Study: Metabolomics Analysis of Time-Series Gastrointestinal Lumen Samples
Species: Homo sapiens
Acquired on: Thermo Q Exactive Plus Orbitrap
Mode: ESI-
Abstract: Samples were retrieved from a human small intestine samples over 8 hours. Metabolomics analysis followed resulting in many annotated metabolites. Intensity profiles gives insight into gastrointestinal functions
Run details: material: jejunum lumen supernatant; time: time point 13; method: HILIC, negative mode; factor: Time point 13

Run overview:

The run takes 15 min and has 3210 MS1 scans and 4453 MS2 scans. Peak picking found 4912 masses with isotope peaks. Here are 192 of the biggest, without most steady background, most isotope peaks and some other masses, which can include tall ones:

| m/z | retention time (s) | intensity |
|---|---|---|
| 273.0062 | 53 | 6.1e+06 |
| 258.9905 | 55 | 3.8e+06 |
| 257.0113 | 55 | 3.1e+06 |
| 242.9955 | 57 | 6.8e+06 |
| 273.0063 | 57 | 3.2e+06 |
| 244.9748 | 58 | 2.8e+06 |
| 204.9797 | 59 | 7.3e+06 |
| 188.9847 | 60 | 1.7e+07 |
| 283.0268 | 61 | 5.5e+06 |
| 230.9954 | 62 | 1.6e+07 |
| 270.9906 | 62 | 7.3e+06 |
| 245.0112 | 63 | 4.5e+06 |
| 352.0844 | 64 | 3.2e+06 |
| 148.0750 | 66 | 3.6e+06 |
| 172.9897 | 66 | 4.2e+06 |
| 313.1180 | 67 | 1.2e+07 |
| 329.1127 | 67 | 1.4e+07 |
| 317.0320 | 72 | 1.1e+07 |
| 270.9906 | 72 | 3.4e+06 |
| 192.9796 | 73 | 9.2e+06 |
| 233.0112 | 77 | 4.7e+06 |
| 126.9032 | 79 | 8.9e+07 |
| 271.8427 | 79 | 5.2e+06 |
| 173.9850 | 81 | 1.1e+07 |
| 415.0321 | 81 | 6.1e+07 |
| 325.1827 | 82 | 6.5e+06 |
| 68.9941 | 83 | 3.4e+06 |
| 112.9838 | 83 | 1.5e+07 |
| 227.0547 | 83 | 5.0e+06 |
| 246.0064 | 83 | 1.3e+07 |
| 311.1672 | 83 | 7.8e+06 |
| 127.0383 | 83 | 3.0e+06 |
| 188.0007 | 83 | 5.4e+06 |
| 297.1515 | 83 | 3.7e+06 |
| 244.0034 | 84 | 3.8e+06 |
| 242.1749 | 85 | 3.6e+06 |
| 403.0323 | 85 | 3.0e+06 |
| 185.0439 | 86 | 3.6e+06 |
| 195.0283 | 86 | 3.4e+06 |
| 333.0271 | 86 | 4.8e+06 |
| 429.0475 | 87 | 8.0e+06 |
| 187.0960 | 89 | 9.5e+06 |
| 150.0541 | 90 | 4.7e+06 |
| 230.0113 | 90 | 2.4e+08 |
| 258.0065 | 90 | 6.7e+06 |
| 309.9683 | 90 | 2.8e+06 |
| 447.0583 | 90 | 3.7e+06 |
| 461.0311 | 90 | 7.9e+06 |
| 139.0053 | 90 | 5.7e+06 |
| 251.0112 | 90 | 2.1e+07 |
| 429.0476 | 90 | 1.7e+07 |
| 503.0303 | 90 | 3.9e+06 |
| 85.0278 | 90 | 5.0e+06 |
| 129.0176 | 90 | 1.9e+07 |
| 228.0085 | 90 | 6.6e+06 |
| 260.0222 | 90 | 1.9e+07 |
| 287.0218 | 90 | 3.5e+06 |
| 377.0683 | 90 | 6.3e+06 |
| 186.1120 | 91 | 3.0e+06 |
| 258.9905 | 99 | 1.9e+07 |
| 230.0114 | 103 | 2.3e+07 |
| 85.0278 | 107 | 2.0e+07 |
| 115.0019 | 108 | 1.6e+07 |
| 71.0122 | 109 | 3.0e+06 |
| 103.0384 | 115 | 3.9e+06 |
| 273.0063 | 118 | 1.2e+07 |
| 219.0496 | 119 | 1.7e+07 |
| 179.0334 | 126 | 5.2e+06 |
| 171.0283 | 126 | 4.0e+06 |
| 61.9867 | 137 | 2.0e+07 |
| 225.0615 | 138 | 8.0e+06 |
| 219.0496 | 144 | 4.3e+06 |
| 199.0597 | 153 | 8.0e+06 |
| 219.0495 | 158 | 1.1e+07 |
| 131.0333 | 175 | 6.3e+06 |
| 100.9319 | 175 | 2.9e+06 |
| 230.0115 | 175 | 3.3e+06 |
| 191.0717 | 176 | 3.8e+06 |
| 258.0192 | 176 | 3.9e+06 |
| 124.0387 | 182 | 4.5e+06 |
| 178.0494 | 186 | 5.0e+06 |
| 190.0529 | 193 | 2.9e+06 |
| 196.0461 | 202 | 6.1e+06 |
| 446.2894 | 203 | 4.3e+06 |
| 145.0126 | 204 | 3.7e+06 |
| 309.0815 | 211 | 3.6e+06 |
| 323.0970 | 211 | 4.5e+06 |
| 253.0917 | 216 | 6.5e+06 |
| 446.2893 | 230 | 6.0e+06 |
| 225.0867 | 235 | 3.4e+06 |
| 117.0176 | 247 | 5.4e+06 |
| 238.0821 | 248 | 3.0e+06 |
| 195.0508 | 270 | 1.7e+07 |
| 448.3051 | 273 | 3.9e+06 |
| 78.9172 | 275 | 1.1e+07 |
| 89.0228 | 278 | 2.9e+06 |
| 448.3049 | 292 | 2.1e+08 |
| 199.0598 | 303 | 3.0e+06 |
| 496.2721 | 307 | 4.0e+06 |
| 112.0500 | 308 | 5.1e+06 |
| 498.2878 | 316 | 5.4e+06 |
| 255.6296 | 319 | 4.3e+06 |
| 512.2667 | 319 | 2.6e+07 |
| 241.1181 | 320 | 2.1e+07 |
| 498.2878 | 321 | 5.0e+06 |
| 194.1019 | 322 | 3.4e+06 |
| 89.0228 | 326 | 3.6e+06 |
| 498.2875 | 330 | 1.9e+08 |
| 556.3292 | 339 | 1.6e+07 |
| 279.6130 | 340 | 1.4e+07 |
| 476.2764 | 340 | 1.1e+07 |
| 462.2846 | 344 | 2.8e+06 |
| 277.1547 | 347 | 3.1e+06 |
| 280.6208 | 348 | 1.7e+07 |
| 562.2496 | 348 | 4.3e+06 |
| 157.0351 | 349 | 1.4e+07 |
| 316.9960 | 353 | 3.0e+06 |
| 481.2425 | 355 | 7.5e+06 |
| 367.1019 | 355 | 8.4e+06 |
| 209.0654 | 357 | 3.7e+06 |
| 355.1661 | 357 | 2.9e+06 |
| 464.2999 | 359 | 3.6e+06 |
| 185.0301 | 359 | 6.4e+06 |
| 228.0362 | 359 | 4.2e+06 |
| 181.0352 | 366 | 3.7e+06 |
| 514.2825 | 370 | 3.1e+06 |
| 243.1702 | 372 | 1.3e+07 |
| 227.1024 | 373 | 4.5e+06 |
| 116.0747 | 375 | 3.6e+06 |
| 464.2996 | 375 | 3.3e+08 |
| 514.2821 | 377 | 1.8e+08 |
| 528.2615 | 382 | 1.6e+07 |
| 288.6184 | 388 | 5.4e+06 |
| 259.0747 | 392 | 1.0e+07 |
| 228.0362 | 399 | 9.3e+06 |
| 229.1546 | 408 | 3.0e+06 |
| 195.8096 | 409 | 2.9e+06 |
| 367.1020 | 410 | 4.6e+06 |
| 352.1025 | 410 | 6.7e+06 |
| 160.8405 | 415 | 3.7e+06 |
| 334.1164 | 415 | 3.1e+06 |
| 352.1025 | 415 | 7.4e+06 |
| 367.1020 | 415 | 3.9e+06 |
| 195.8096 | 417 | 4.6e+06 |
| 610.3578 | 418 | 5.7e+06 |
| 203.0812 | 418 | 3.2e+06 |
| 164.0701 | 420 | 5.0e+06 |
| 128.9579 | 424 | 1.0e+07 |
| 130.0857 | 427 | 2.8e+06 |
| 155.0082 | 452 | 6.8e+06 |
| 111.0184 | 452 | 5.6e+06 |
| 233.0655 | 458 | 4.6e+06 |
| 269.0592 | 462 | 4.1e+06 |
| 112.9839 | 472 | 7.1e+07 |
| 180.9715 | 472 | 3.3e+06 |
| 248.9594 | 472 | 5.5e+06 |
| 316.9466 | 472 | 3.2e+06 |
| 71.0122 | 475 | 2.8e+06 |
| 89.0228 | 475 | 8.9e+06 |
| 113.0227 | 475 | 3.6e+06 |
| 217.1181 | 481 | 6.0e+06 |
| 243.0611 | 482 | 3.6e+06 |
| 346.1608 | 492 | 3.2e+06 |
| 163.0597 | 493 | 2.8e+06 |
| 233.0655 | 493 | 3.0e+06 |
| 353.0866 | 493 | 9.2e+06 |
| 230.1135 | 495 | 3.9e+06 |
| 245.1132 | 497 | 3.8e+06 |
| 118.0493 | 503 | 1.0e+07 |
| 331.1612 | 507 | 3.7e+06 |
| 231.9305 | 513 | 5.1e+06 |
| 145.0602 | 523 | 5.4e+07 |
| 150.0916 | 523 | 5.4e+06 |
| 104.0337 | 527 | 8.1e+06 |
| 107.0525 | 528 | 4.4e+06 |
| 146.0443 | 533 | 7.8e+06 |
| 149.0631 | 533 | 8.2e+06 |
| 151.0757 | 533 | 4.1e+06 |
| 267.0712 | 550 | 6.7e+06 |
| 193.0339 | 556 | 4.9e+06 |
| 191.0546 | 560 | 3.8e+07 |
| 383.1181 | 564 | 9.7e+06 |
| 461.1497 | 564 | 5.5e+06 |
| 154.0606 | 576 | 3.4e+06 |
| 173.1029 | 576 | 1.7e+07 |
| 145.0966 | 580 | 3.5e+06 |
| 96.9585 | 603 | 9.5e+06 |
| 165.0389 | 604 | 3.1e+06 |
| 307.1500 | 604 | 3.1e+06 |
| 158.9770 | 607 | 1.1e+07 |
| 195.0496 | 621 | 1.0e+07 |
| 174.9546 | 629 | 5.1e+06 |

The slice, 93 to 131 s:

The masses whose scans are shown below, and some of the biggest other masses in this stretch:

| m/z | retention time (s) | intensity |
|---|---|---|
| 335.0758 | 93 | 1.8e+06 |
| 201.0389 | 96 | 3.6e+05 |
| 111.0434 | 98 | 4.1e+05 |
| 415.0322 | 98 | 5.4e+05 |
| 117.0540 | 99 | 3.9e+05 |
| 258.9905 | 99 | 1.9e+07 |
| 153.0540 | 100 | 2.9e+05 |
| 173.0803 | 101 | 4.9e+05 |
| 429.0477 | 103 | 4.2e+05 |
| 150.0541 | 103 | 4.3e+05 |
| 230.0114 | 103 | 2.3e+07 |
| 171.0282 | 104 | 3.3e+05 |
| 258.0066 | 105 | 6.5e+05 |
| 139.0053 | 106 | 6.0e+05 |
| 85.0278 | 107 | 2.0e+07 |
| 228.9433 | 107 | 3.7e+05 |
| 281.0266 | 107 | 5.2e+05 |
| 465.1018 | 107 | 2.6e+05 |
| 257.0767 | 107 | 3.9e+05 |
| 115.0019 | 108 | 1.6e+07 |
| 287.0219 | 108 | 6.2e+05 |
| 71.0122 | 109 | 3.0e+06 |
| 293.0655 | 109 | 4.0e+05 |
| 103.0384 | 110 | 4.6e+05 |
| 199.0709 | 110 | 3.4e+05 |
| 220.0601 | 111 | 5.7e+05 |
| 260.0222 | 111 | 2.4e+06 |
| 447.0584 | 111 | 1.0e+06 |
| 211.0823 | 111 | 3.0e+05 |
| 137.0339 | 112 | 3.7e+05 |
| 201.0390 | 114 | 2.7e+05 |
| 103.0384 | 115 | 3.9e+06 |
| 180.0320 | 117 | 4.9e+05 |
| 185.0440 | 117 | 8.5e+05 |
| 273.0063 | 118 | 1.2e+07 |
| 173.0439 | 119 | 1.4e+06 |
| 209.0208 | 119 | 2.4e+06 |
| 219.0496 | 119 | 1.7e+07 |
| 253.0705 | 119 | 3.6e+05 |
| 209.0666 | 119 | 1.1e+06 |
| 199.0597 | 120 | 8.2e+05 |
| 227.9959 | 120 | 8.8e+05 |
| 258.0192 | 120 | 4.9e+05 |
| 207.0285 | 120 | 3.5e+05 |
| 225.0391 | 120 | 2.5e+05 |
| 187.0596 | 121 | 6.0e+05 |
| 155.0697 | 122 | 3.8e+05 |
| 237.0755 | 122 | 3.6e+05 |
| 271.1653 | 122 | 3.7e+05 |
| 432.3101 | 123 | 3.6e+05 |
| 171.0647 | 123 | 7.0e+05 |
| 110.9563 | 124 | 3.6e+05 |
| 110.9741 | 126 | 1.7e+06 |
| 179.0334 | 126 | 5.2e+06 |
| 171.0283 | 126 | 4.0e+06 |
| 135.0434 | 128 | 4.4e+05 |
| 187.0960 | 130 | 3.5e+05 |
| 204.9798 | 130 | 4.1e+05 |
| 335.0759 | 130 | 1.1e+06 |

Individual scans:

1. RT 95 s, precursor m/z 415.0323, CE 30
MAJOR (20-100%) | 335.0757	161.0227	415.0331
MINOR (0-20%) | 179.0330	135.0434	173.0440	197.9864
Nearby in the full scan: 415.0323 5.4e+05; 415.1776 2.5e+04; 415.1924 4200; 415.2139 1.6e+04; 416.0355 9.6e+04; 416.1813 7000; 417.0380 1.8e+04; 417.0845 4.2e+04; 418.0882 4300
Best ion formula, uncertain: C16H15O11S-. (p = 0.58).
Annotated peaks:
- m/z 135.0434 C8H7O2-
- m/z 161.0227 C9H5O3-
- m/z 173.0440 C7H9O5-
- m/z 179.0330 C9H7O4-
- m/z 335.0757 C16H15O8- (SO3 lost)
- m/z 415.0331 precursor
Ranked candidates for C16H16O11S [M-H]-:
- O=C(C=Cc1ccc(O)c(O)c1)OC1CC(C(=O)O)=CC(O)C1OS(=O)(=O)O (0.27)
- something else (0.73)

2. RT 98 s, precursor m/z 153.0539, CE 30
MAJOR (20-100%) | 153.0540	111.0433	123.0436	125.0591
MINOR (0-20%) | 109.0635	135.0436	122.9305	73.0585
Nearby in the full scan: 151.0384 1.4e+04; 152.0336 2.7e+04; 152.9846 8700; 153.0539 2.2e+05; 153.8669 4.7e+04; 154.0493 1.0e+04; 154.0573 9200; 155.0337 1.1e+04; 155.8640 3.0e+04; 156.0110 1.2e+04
Likely formula C8H10O3 ([M-H]-, ion C8H9O3-). (p = 0.83).
Annotated peaks:
- m/z 109.0635 C7H9O- (CO2 lost)
- m/z 111.0433 C6H7O2- (C2H2O lost)
- m/z 123.0436 C7H7O2- (CH2O lost)
- m/z 125.0591 C7H9O2- (CO lost)
- m/z 135.0436 C8H7O2- (H2O lost)
- m/z 153.0540 precursor

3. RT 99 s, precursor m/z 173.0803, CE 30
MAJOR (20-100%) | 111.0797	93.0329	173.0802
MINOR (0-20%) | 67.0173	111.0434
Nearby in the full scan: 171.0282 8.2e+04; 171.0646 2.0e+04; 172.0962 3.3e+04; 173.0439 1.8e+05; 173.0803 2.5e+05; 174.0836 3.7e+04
Likely formula C8H14O4 ([M-H]-, ion C8H13O4-). (p = 0.95). Likely class: Fatty Acyls.
Annotated peaks:
- m/z 67.0173 C4H3O-
- m/z 93.0329 C6H5O-
- m/z 111.0434 C6H7O2- (C2H6O2 lost)
- m/z 111.0797 C7H11O- (CH2O3 lost)
- m/z 173.0802 precursor

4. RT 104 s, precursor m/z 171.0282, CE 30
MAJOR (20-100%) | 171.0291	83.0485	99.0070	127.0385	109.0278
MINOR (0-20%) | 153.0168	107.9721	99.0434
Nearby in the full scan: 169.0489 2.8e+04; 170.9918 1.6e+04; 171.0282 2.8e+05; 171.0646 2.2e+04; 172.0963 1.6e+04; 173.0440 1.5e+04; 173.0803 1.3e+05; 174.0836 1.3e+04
Best formula C7H8O5 as [M-H]-; not identified further.
Annotated peaks:
- m/z 83.0485 C5H7O- (C2O4 lost)
- m/z 99.0070 C4H3O3- (C3H4O2 lost)
- m/z 99.0434 C5H7O2- (C2O3 lost)
- m/z 109.0278 C6H5O2- (CH2O3 lost)
- m/z 127.0385 C6H7O3- (CO2 lost)
- m/z 153.0168 C7H5O4- (H2O lost)
- m/z 171.0291 precursor

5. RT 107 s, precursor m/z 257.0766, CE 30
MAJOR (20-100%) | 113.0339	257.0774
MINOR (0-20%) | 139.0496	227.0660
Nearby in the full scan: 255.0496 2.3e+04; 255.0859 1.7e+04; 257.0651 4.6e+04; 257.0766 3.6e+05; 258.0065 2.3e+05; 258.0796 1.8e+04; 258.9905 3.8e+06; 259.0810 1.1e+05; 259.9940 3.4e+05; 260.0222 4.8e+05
Likely formula C10H14N2O6 ([M-H]-, ion C10H13N2O6-). (p = 0.97).
Annotated peaks:
- m/z 113.0339 C4H5N2O2-
- m/z 139.0496 C6H7N2O2-
- m/z 227.0660 C9H11N2O5- (CH2O lost)
- m/z 257.0774 precursor

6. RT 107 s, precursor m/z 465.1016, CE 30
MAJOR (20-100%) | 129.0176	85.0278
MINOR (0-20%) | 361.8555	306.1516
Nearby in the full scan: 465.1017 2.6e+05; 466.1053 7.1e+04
Ranked ion formulas (unconfirmed): C21H21O12- 0.84. The first would be C21H22O12 as [M-H]-. Assuming C21H21O12-: fragments: 129.0176 C5H5O4-, 85.0278 C4H5O2-. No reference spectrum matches.

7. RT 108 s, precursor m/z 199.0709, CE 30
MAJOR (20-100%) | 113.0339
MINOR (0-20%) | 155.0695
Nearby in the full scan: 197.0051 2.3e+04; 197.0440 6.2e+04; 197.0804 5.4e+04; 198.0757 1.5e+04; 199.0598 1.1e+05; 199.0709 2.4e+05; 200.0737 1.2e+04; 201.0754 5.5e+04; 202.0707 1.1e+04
Best ion formula, uncertain: C8H11N2O4-. (p = 0.54).
Annotated peaks:
- m/z 113.0339 C4H5N2O2- (C4H6O2 lost)

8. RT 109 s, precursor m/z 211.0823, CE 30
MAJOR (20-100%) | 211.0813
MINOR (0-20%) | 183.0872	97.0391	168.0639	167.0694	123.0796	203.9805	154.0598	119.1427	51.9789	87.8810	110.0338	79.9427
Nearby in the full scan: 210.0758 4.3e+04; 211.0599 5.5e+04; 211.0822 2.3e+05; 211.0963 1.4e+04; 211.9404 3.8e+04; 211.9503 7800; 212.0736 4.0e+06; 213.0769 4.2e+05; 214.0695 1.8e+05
Likely formula C8H12N4O3 ([M-H]-, ion C8H11N4O3-). (p = 0.95).
Annotated peaks:
- m/z 97.0391 C4H5N2O-
- m/z 110.0338 C4H4N3O-
- m/z 154.0598 C6H8N3O2- (C2H3NO lost)
- m/z 183.0872 C7H11N4O2- (CO lost)
- m/z 211.0813 precursor
Ranked candidates for C8H12N4O3 [M-H]-:
- CN(C=O)c1c(N)n(C)c(=O)n(C)c1=O (0.30)
- 8-hydroxy-1,3,7-trimethyl-8,9-dihydropurine-2,6-dione, CN1c2c(n(C)c(=O)n(C)c2=O)NC1O (0.04)
- something else (0.66)

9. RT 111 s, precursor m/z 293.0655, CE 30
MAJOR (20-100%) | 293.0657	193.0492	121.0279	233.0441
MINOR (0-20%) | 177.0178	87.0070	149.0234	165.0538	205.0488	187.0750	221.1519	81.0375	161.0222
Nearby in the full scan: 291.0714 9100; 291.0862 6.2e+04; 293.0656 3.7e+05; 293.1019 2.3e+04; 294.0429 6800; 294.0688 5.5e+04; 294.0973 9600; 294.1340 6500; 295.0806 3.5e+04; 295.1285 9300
Ion formula C14H13O7-; adduct and structure open. (p = 0.96).
Annotated peaks:
- m/z 87.0070 C3H3O3-
- m/z 121.0279 C7H5O2-
- m/z 149.0234 C8H5O3-
- m/z 161.0222 C9H5O3-
- m/z 165.0538 C9H9O3-
- m/z 177.0178 C9H5O4-
- m/z 187.0750 C12H11O2-
- m/z 193.0492 C10H9O4-
- m/z 205.0488 C11H9O4- (C3H4O3 lost)
- m/z 233.0441 C12H9O5- (C2H4O2 lost)
- m/z 293.0657 precursor

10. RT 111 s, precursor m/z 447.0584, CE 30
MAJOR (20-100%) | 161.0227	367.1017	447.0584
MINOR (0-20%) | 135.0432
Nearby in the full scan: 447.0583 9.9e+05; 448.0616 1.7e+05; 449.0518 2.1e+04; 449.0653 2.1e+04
Likely formula C17H20O12S ([M-H]-, ion C17H19O12S-). (p = 0.99).
Annotated peaks:
- m/z 135.0432 C8H7O2-
- m/z 161.0227 C9H5O3-
- m/z 367.1017 C17H19O9- (SO3 lost)
- m/z 447.0584 precursor

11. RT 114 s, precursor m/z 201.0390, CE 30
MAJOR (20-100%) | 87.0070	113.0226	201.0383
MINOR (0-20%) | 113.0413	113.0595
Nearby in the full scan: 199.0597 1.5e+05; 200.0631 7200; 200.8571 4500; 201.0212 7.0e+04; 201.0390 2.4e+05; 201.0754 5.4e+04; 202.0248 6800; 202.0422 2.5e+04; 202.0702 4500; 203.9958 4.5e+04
Best ion formula, uncertain: C8H9O6-. (p = 0.75).
Annotated peaks:
- m/z 87.0070 C3H3O3-
- m/z 113.0226 C5H5O3- (C3H4O3 lost)
- m/z 113.0595 C6H9O2- (C2O4 lost)
- m/z 201.0383 precursor

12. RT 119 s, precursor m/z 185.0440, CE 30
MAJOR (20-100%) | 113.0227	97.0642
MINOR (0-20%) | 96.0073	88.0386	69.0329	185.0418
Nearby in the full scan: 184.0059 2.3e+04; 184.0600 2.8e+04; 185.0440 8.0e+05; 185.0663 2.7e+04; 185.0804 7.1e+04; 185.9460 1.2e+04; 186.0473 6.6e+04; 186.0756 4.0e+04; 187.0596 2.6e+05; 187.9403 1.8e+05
Likely formula C8H10O5 ([M-H]-, ion C8H9O5-). (p = 0.84).
Annotated peaks:
- m/z 69.0329 C4H5O-
- m/z 97.0642 C6H9O- (C2O4 lost)
- m/z 113.0227 C5H5O3- (C3H4O2 lost)
- m/z 185.0418 precursor
Ranked candidates for C8H10O5 [M-H]-:
- 3-(2,6-dioxooxan-3-yl)propanoic acid, O=C(O)CCC1CCC(=O)OC1=O (0.15)
- something else (0.85)

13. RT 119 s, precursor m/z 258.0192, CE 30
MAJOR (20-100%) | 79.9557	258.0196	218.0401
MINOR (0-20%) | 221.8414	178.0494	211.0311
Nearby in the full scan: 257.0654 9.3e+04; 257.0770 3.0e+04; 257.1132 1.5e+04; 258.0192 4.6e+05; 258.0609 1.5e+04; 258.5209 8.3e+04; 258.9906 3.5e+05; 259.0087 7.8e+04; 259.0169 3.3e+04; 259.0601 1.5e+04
Reads as inorganic or metal-containing ion. (p = 0.80)

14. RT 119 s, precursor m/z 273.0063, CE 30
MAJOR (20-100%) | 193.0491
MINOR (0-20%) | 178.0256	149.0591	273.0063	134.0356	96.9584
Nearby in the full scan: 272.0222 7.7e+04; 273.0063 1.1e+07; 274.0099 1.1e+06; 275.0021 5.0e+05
Likely formula C10H10O7S ([M-H]-, ion C10H9O7S-). (p = 1.00).
Annotated peaks:
- m/z 96.9584 HO4S-
- m/z 149.0591 C9H9O2-
- m/z 193.0491 C10H9O4- (SO3 lost)
- m/z 273.0063 precursor
Ranked candidates for C10H10O7S [M-H]-:
- ferulic acid 4-sulfate, COc1cc(C=CC(=O)O)ccc1OS(=O)(=O)O (0.48)
- Isoferulic acid 3-sulfate, COc1ccc(C=CC(=O)O)cc1OS(=O)(=O)O (0.09)
- something else (0.43)

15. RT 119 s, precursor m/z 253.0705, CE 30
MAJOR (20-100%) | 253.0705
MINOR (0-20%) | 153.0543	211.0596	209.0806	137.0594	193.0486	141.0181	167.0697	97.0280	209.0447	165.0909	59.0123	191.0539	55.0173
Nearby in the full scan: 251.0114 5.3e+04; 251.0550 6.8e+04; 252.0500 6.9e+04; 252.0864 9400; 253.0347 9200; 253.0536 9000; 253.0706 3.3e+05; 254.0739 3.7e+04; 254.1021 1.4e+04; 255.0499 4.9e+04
Ion formula C12H13O6-; adduct and structure open. (p = 1.00).
Annotated peaks:
- m/z 55.0173 C3H3O-
- m/z 59.0123 C2H3O2-
- m/z 97.0280 C5H5O2-
- m/z 137.0594 C8H9O2-
- m/z 141.0181 C6H5O4-
- m/z 153.0543 C8H9O3-
- m/z 165.0909 C10H13O2- (C2O4 lost)
- m/z 167.0697 C9H11O3- (C3H2O3 lost)
- m/z 193.0486 C10H9O4- (C2H4O2 lost)
- m/z 209.0447 C10H9O5- (C2H4O lost)
- m/z 209.0806 C11H13O4- (CO2 lost)
- m/z 211.0596 C10H11O5- (C2H2O lost)
- m/z 253.0705 precursor

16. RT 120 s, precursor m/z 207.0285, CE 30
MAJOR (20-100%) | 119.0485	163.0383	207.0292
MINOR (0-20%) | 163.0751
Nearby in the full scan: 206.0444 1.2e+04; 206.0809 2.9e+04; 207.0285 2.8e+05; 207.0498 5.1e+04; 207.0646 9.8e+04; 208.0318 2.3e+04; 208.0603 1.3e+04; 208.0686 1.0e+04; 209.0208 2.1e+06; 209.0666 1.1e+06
Likely formula C10H8O5 ([M-H]-, ion C10H7O5-). (p = 0.97).
Annotated peaks:
- m/z 119.0485 C8H7O- (C2O4 lost)
- m/z 163.0383 C9H7O3- (CO2 lost)
- m/z 207.0292 precursor
Ranked candidates for C10H8O5 [M-H]-:
- 5-[(E)-2-carboxyethenyl]-2-hydroxybenzoic acid, O=C(O)C=Cc1ccc(O)c(C(=O)O)c1 (0.04)
- 4-(2-carboxyethenyl)-2-hydroxybenzoic acid, O=C(O)C=Cc1ccc(C(=O)O)c(O)c1 (0.03)
- 2-(4-hydroxy-3-oxo-1H-2-benzofuran-1-yl)acetic acid, O=C(O)CC1OC(=O)c2c(O)cccc21 (0.03)
- something else (0.90)

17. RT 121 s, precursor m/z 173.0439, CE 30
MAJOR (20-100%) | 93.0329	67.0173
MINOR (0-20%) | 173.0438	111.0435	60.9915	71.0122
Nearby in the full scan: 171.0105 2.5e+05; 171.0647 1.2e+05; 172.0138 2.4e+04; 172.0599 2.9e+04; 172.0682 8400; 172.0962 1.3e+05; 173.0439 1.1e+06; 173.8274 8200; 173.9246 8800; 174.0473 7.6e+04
[M-H]- of C7H10O5. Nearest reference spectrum shikimic acid, O=C(O)C1=CC(O)C(O)C(O)C1; the fit is partial, so an isomer is as likely.
Annotated peaks:
- m/z 71.0122 C3H3O2-
- m/z 93.0329 C6H5O- (CH4O4 lost)
- m/z 111.0435 C6H7O2- (CH2O3 lost)
- m/z 173.0438 precursor

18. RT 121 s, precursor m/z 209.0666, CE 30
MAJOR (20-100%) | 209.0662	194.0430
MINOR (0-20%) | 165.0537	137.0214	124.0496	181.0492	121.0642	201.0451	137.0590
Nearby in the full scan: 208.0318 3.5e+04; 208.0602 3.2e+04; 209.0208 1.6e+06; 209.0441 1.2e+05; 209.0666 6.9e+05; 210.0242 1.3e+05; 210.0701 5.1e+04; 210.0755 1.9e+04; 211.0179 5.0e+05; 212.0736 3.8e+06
Ion formula C8H9N4O3-; adduct and structure open. (p = 1.00).
Annotated peaks:
- m/z 124.0496 C5H6N3O- (C3H3NO2 lost)
- m/z 209.0662 precursor

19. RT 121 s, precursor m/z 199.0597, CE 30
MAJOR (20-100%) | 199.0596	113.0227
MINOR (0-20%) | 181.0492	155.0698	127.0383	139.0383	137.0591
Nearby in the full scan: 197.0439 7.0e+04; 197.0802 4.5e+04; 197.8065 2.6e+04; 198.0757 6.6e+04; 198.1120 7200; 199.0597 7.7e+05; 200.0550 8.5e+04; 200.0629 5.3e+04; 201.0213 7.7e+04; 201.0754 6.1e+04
Likely formula C9H12O5 ([M-H]-, ion C9H11O5-). (p = 0.85).
Annotated peaks:
- m/z 113.0227 C5H5O3- (C4H6O2 lost)
- m/z 127.0383 C6H7O3- (C3H4O2 lost)
- m/z 137.0591 C8H9O2- (CH2O3 lost)
- m/z 139.0383 C7H7O3- (C2H4O2 lost)
- m/z 155.0698 C8H11O3- (CO2 lost)
- m/z 181.0492 C9H9O4- (H2O lost)
- m/z 199.0596 precursor

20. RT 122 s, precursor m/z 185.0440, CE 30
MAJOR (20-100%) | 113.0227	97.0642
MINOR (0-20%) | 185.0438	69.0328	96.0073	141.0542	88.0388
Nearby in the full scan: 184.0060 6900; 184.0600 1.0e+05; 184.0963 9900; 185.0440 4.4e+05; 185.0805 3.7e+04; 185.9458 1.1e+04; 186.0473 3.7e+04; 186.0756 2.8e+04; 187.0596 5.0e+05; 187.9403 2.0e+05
Likely formula C8H10O5 ([M-H]-, ion C8H9O5-). (p = 0.84).
Annotated peaks:
- m/z 69.0328 C4H5O-
- m/z 97.0642 C6H9O- (C2O4 lost)
- m/z 113.0227 C5H5O3- (C3H4O2 lost)
- m/z 141.0542 C7H9O3- (CO2 lost)
- m/z 185.0438 precursor
Ranked candidates for C8H10O5 [M-H]-:
- 3-(2,6-dioxooxan-3-yl)propanoic acid, O=C(O)CCC1CCC(=O)OC1=O (0.15)
- something else (0.85)

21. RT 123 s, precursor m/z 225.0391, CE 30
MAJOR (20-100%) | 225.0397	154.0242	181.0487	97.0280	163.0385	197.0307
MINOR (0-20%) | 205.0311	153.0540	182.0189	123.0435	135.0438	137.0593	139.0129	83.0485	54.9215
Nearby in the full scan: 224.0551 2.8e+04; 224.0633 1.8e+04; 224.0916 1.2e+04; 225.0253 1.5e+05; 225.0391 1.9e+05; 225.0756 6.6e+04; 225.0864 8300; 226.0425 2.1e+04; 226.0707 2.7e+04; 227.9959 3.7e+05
Best ion formula, uncertain: C10H9O6-. (p = 0.70) The spectrum may be mixed.
Annotated peaks:
- m/z 97.0280 C5H5O2-
- m/z 123.0435 C7H7O2-
- m/z 135.0438 C8H7O2- (C2H2O4 lost)
- m/z 137.0593 C8H9O2- (C2O4 lost)
- m/z 153.0540 C8H9O3- (C2O3 lost)
- m/z 163.0385 C9H7O3- (CH2O3 lost)
- m/z 181.0487 C9H9O4- (CO2 lost)
- m/z 225.0397 precursor

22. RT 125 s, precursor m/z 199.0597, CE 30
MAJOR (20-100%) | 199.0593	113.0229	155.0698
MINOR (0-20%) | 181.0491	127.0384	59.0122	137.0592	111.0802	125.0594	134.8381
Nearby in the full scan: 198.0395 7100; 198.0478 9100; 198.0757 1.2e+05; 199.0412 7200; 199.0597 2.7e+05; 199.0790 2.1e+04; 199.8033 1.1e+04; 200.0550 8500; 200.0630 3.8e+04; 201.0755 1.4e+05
Ion formula C9H11O5-; adduct and structure open. (p = 0.91).
Annotated peaks:
- m/z 59.0122 C2H3O2-
- m/z 111.0802 C7H11O- (C2O4 lost)
- m/z 113.0229 C5H5O3- (C4H6O2 lost)
- m/z 125.0594 C7H9O2- (C2H2O3 lost)
- m/z 127.0384 C6H7O3- (C3H4O2 lost)
- m/z 137.0592 C8H9O2- (CH2O3 lost)
- m/z 155.0698 C8H11O3- (CO2 lost)
- m/z 181.0491 C9H9O4- (H2O lost)
- m/z 199.0593 precursor

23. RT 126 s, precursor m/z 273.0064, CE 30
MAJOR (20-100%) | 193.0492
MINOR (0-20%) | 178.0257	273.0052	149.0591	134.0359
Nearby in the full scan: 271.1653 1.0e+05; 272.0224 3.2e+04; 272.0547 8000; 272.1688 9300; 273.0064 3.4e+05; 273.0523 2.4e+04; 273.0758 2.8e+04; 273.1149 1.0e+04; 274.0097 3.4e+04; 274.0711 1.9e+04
Likely formula C10H10O7S ([M-H]-, ion C10H9O7S-). (p = 0.99).
Annotated peaks:
- m/z 149.0591 C9H9O2-
- m/z 193.0492 C10H9O4- (SO3 lost)
- m/z 273.0052 precursor
Ranked candidates for C10H10O7S [M-H]-:
- ferulic acid 4-sulfate, COc1cc(C=CC(=O)O)ccc1OS(=O)(=O)O (0.48)
- Isoferulic acid 3-sulfate, COc1ccc(C=CC(=O)O)cc1OS(=O)(=O)O (0.09)
- something else (0.43)

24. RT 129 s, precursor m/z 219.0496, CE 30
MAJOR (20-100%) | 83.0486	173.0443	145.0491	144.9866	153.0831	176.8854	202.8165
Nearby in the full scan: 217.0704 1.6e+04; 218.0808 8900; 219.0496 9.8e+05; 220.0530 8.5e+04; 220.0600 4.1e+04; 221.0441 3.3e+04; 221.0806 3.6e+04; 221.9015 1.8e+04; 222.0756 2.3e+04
Comes out with scan 17, and together they fit one molecule, C7H10O5, as [M-H]- there and [M+HCOO]- here. So this ion is probably C8H11O7-.
Annotated peaks:
- m/z 83.0486 C5H7O-
- m/z 145.0491 C6H9O4- (C2H2O3 lost)
- m/z 173.0443 C7H9O5- (CH2O2 lost)

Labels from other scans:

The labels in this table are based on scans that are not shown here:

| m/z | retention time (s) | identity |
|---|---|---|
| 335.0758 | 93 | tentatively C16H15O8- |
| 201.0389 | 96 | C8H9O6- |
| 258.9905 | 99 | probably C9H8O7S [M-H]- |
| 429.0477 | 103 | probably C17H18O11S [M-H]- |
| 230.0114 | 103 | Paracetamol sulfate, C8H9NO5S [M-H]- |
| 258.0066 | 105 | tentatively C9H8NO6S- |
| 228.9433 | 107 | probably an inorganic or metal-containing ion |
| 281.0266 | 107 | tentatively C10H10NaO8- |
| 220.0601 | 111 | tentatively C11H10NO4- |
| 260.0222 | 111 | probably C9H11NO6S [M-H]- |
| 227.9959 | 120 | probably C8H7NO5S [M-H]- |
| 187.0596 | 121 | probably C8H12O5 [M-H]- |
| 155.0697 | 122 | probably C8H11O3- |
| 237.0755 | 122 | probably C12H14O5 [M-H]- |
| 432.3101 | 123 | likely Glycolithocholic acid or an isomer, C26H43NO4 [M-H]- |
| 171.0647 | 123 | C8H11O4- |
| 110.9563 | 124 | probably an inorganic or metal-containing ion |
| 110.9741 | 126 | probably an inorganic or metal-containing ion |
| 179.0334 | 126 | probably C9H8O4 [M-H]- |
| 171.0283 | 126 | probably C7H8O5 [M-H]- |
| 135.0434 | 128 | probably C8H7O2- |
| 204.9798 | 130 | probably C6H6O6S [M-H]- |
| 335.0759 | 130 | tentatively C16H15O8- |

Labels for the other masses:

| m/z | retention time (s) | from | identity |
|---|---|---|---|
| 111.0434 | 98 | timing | probably an in-source fragment of the molecule that gives 153.0540 (C8H10O3) |
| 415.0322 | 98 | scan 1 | tentatively C16H15O11S- |
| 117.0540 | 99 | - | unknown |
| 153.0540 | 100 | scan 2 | probably C8H10O3 [M-H]- |
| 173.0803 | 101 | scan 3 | probably C8H14O4 [M-H]- |
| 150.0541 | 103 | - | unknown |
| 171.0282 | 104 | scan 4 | probably C7H8O5 [M-H]- |
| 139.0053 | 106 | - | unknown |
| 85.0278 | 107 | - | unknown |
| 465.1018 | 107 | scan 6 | unknown |
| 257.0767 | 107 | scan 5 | probably C10H14N2O6 [M-H]- |
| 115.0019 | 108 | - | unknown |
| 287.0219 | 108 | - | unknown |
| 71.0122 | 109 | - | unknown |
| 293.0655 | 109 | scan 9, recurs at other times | C14H13O7- (perhaps background, or a peak's tail) |
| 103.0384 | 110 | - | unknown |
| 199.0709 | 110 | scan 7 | tentatively C8H11N2O4- |
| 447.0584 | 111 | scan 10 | probably C17H20O12S [M-H]- |
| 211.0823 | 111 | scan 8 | probably C8H12N4O3 [M-H]- |
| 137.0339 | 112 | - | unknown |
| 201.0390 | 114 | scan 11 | tentatively C8H9O6- |
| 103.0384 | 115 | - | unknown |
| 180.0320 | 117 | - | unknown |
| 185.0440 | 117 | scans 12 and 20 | probably C8H10O5 [M-H]- |
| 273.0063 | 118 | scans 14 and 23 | probably C10H10O7S [M-H]- |
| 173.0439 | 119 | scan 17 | tentatively shikimic acid or an isomer, C7H10O5 [M-H]- |
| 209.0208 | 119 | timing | probably [M+Cl]- of the molecule that gives 173.0439 (tentatively shikimic acid or an isomer) |
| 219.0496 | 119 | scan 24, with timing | probably [M+HCOO]- of the molecule that gives 173.0439 (tentatively shikimic acid or an isomer) |
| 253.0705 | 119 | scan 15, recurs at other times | C12H13O6- (perhaps background, or a peak's tail) |
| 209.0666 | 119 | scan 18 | C8H9N4O3- |
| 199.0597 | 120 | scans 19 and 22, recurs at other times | probably C9H12O5 [M-H]- (perhaps background, or a peak's tail) |
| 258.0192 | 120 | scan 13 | probably an inorganic or metal-containing ion |
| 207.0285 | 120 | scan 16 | probably C10H8O5 [M-H]- |
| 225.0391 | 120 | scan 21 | tentatively C10H9O6- (the spectrum may be mixed) |
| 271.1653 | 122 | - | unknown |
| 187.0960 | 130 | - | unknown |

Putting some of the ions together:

- At 100 s, 2 masses probably come from one molecule, C8H10O3: 153.0540 [M-H]- and 111.0434 fragment.
- At 119 s, 3 masses probably come from one molecule, tentatively shikimic acid or an isomer (C7H10O5): 173.0439 [M-H]-, 219.0496 [M+HCOO]- and 209.0208 [M+Cl]-.